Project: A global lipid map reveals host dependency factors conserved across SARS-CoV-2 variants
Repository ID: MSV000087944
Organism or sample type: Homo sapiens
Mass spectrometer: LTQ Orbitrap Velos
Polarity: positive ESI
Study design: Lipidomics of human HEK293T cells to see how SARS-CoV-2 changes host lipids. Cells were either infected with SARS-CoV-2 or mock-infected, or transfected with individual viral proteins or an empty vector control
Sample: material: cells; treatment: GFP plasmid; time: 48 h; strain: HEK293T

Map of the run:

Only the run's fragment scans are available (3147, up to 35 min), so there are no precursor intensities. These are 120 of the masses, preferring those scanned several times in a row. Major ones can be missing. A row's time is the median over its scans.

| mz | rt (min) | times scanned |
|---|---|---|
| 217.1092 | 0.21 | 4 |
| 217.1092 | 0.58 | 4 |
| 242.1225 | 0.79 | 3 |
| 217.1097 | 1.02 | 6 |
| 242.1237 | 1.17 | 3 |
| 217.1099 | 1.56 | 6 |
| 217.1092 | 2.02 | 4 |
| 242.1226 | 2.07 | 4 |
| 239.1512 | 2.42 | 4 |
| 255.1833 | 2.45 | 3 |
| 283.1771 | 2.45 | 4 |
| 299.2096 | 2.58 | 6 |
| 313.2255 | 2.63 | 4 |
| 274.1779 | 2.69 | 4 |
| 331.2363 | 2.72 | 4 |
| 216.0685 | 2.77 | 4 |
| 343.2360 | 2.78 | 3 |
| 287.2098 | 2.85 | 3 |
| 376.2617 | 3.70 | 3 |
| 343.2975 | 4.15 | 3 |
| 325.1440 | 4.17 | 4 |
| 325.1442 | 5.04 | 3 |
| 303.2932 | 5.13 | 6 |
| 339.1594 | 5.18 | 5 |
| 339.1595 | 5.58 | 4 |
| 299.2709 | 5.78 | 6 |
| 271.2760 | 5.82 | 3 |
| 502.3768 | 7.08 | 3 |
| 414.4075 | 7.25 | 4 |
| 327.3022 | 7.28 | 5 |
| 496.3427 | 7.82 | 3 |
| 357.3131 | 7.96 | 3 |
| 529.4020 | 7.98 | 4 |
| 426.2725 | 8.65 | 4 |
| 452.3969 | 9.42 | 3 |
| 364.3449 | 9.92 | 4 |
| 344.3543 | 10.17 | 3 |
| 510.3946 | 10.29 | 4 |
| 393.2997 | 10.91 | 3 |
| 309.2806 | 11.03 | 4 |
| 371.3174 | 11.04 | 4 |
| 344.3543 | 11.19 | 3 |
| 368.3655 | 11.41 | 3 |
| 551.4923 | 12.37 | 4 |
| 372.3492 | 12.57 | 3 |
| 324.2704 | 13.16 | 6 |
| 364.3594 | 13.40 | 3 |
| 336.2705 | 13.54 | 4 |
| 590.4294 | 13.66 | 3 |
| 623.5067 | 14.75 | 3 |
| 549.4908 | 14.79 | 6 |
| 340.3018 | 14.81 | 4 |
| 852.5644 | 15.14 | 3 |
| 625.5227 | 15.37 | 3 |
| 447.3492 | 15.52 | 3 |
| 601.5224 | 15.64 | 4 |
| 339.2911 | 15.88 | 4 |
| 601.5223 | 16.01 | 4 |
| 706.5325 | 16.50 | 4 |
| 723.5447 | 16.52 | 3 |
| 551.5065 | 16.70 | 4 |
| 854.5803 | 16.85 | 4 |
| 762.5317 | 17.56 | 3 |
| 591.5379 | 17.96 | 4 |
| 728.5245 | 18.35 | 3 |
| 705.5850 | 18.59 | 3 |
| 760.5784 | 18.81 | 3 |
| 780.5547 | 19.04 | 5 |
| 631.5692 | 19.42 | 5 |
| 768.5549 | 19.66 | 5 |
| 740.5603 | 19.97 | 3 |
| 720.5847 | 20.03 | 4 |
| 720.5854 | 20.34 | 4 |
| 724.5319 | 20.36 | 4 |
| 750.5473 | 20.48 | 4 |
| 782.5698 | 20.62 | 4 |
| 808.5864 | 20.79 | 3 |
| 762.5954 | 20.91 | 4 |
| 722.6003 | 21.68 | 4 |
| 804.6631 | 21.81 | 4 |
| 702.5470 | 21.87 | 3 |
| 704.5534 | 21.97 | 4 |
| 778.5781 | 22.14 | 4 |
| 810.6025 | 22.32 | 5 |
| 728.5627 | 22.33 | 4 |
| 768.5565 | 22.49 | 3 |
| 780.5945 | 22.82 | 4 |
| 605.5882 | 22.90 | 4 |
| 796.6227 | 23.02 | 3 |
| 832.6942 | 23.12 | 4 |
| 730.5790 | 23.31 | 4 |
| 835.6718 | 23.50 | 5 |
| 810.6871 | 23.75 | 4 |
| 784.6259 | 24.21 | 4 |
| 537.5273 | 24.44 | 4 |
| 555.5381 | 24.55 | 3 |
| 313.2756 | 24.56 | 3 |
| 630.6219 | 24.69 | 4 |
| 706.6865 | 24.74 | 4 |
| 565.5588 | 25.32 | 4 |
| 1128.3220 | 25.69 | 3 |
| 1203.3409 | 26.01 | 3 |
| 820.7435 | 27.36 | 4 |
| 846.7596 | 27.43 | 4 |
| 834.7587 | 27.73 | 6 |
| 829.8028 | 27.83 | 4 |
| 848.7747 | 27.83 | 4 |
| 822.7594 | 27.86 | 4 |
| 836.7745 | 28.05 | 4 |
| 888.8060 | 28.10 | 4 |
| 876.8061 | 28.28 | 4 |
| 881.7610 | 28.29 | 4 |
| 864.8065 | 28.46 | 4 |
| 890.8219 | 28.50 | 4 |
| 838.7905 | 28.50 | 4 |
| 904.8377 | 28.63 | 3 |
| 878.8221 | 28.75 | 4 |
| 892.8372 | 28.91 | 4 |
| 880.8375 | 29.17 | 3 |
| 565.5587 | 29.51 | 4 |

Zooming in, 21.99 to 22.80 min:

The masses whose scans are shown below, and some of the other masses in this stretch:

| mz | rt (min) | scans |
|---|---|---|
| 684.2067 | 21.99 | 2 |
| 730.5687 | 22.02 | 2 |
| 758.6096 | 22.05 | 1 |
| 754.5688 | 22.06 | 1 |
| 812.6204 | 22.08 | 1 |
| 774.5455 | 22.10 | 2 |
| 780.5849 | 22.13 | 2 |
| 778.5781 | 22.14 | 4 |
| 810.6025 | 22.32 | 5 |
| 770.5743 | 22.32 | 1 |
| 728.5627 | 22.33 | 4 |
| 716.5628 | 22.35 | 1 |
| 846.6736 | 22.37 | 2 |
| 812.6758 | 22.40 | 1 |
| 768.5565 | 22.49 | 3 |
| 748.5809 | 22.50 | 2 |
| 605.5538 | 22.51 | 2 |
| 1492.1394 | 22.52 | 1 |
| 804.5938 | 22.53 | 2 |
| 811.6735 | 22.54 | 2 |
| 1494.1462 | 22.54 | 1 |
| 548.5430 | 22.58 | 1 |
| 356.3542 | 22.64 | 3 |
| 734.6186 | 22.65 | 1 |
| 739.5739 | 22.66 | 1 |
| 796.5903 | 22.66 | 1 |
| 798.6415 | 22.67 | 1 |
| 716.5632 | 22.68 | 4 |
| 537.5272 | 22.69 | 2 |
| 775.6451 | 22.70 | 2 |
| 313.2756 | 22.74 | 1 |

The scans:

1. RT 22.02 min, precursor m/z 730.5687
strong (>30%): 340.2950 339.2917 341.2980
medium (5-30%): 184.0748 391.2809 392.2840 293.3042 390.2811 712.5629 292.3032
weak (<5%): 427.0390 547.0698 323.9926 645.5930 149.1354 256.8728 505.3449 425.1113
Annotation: Ion formula probably C41H79NO7P+. The selected precursor is its M+2 isotope peak.

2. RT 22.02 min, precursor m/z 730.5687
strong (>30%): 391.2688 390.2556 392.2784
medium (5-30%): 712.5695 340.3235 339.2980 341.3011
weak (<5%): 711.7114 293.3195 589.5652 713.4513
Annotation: Ion formula probably C41H79NO7P+. The selected precursor is its M+2 isotope peak.

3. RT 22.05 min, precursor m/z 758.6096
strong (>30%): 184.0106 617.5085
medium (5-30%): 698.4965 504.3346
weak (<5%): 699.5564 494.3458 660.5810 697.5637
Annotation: Ion formula probably C43H85NO7P+. This scan alone may not settle the call. Some main peaks are unassigned, so the spectrum may be mixed.

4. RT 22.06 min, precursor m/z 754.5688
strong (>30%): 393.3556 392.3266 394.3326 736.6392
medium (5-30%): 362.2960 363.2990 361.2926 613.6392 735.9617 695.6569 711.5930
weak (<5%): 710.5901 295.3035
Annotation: Ion formula probably C43H79NO7P+. The selected precursor is its M+2 isotope peak.

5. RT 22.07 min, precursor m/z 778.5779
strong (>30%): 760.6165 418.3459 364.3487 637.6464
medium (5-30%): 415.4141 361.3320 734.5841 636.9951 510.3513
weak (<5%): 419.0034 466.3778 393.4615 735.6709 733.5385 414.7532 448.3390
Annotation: The ion is C45H81NO7P+. This scan alone may not settle the call. Some main peaks are unassigned, so the spectrum may be mixed.

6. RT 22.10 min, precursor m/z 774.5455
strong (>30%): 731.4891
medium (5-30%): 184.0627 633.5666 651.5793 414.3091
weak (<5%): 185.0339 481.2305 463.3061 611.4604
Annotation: Likely the lipid PE O-38:5 (C43H78NO7P, [M+Na]+). This scan alone may not settle the call.
Fragment ions:
- 731.4891 = C40H71NNaO7P+•

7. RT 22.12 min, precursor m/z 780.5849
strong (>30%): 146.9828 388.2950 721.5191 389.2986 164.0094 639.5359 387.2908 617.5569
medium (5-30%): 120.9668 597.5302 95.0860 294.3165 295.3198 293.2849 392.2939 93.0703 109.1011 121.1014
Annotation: Low-mass fragments fit 95.0860 C7H11+, 93.0703 C7H9+.

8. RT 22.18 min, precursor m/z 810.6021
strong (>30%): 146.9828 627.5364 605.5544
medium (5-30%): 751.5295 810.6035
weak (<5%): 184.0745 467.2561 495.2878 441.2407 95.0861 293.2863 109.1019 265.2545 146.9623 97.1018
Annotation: The ion is C44H86NNaO8P+. This scan alone may not settle the call.
Fragment ions:
- 810.6035 = C44H86NNaO8P+ precursor
- 751.5295 = C41H77NaO8P+ (loss of C3H9N)
- 627.5364 = C39H72NaO4+
- 605.5544 = C39H73O4+
- 146.9828 = C2H5NaO4P+

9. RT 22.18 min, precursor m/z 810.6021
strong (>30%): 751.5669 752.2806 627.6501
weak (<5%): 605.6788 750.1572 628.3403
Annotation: The ion is C44H86NNaO8P+. This scan alone may not settle the call.

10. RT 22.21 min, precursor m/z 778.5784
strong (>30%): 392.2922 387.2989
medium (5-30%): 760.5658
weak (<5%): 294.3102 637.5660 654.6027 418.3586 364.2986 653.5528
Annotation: The ion is C45H81NO7P+.

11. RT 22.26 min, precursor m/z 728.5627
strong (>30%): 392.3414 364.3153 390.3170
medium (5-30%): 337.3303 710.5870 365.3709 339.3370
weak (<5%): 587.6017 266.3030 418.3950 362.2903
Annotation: Ion formula probably C41H79NO7P+. This scan alone may not settle the call.

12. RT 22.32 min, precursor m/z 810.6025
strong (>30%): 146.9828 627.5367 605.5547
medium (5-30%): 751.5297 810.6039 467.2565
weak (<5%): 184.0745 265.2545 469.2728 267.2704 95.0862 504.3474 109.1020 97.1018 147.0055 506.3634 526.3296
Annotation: The ion is C44H86NNaO8P+. This scan alone may not settle the call.
Fragment ions:
- 810.6039 = C44H86NNaO8P+ precursor
- 751.5297 = C41H77NaO8P+ (loss of C3H9N)
- 605.5547 = C39H73O4+
- 467.2565 = C23H41NaO6P+
- 146.9828 = C2H5NaO4P+

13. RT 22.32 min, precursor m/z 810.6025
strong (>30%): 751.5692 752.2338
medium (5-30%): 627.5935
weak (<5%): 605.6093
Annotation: The ion is C44H86NNaO8P+. This scan alone may not settle the call.
Fragment ions:
- 751.5692 = C44H80O7P+

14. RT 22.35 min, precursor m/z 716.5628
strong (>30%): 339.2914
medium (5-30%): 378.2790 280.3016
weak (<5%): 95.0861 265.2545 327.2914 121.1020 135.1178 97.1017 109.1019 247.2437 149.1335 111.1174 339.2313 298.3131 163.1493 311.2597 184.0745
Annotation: The ion is C40H79NO7P+. Likely class: Glycerophospholipids.
Fragment ions:
- 378.2790 = C19H41NO4P+
- 339.2914 = C21H39O3+
- 280.3016 = C19H38N+

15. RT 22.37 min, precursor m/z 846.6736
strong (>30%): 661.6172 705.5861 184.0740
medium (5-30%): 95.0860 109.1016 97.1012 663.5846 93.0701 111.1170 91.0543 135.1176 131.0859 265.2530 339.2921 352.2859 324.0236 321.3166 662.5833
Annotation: Low-mass fragments fit 135.1176 C10H15+, 131.0859 C10H11+, 109.1016 C8H13+, 95.0860 C7H11+, 93.0701 C7H9+.

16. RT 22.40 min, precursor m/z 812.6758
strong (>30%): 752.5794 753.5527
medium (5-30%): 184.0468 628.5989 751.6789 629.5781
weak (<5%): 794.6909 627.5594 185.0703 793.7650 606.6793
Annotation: Ion formula probably C47H92N2O6P+. The selected precursor is its M+1 isotope peak.

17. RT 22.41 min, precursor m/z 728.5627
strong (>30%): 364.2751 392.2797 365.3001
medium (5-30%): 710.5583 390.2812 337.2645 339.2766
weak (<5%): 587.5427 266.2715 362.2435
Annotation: Ion formula probably C41H79NO7P+.

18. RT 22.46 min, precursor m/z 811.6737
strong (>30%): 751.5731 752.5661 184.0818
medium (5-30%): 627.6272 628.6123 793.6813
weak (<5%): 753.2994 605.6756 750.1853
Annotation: Ion formula probably C47H92N2O6P+. This scan alone may not settle the call. Some main peaks are unassigned, so the spectrum may be mixed.

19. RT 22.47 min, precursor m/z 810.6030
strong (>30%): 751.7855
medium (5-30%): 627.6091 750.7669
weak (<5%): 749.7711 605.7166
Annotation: Ion formula probably C44H86NNaO8P+. This scan alone may not settle the call. Some main peaks are unassigned, so the spectrum may be mixed.

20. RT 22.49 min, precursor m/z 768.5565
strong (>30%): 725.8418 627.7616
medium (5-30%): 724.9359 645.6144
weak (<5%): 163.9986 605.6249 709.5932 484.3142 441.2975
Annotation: The ion is C41H80NNaO8P+. This scan alone may not settle the call. Some main peaks are unassigned, so the spectrum may be mixed.

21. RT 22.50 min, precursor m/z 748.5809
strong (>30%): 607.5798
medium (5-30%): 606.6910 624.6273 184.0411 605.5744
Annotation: Ion formula probably C41H81NO8P+. The selected precursor is its M+2 isotope peak.

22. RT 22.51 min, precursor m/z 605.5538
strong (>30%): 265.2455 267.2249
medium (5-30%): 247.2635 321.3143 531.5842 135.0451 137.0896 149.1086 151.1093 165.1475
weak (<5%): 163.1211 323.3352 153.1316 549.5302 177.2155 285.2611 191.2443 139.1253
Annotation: Ion formula probably C39H73O4+. Some main peaks are unassigned, so the spectrum may be mixed.

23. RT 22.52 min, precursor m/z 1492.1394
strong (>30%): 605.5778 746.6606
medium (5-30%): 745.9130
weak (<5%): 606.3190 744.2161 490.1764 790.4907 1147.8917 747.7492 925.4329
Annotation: Ion formula probably C82H161N2O16P2+. Another ion of the same compound would help confirm this. Some main peaks are unassigned, so the spectrum may be mixed.

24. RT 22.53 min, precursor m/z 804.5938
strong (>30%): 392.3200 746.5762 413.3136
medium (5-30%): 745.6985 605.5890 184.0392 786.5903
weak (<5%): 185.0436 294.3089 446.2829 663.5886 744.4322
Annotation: Ion formula probably C47H83NO7P+.

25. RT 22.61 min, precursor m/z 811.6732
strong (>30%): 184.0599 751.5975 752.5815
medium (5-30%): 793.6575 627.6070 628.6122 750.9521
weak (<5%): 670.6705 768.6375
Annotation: Ion formula probably C47H92N2O6P+. This scan alone may not settle the call.

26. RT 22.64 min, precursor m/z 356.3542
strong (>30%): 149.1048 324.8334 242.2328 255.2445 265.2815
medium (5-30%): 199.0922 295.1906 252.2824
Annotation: Ion formula probably C22H46NO2+. Some main peaks are unassigned, so the spectrum may be mixed.

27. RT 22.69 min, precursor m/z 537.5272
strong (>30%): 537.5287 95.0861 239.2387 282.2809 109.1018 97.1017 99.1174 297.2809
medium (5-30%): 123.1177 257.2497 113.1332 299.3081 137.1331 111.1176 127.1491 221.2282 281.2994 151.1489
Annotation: Low-mass fragments fit 151.1489 C11H19+, 137.1331 C10H17+, 127.1491 C9H19+, 123.1177 C9H15+, 113.1332 C8H17+, 111.1176 C8H15+, 109.1018 C8H13+, 99.1174 C7H15+, 97.1017 C7H13+, 95.0861 C7H11+.

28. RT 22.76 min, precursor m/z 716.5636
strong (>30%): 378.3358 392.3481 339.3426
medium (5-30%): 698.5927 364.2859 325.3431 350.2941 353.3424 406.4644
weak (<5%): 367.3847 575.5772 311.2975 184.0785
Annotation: Ion formula probably C40H79NO7P+. This scan alone may not settle the call. Some main peaks are unassigned, so the spectrum may be mixed.

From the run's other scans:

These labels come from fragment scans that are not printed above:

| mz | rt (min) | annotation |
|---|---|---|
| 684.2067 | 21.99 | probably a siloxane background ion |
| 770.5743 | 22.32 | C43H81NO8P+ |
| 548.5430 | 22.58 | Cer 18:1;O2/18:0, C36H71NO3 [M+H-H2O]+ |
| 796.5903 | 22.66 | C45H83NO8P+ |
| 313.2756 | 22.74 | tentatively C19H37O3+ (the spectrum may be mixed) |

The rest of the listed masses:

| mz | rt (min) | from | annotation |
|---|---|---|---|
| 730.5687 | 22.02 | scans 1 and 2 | perhaps an isotope peak of C41H79NO7P+ |
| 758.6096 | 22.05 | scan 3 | tentatively C43H85NO7P+ (the spectrum may be mixed) |
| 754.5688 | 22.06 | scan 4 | perhaps an isotope peak of C43H79NO7P+ |
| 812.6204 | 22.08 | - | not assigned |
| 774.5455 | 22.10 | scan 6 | likely PE O-38:5, C43H78NO7P [M+Na]+ |
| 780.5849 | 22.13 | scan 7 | not assigned |
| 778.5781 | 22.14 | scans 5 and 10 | probably C45H81NO7P+ (the spectrum may be mixed) |
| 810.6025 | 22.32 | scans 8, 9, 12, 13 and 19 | probably C44H86NNaO8P+ |
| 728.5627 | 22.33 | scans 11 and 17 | tentatively C41H79NO7P+ |
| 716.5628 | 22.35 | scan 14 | C40H79NO7P+ |
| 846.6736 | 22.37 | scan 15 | not assigned |
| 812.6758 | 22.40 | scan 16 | perhaps an isotope peak of C47H92N2O6P+ |
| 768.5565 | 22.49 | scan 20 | probably C41H80NNaO8P+ (the spectrum may be mixed) |
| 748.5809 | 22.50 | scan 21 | perhaps an isotope peak of C41H81NO8P+ |
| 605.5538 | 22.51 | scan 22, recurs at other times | tentatively C39H73O4+ (the spectrum may be mixed) (perhaps background, or a peak's tail) |
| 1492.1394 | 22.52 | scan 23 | tentatively C82H161N2O16P2+ (the spectrum may be mixed) |
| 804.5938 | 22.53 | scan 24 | tentatively C47H83NO7P+ |
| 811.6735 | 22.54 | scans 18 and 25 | tentatively C47H92N2O6P+ (the spectrum may be mixed) |
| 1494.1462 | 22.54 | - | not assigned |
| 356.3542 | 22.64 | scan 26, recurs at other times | tentatively C22H46NO2+ (the spectrum may be mixed) (perhaps background, or a peak's tail) |
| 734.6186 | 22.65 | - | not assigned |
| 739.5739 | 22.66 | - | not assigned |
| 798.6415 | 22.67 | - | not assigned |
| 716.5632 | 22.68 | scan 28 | tentatively C40H79NO7P+ (the spectrum may be mixed) |
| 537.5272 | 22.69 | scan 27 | not assigned |
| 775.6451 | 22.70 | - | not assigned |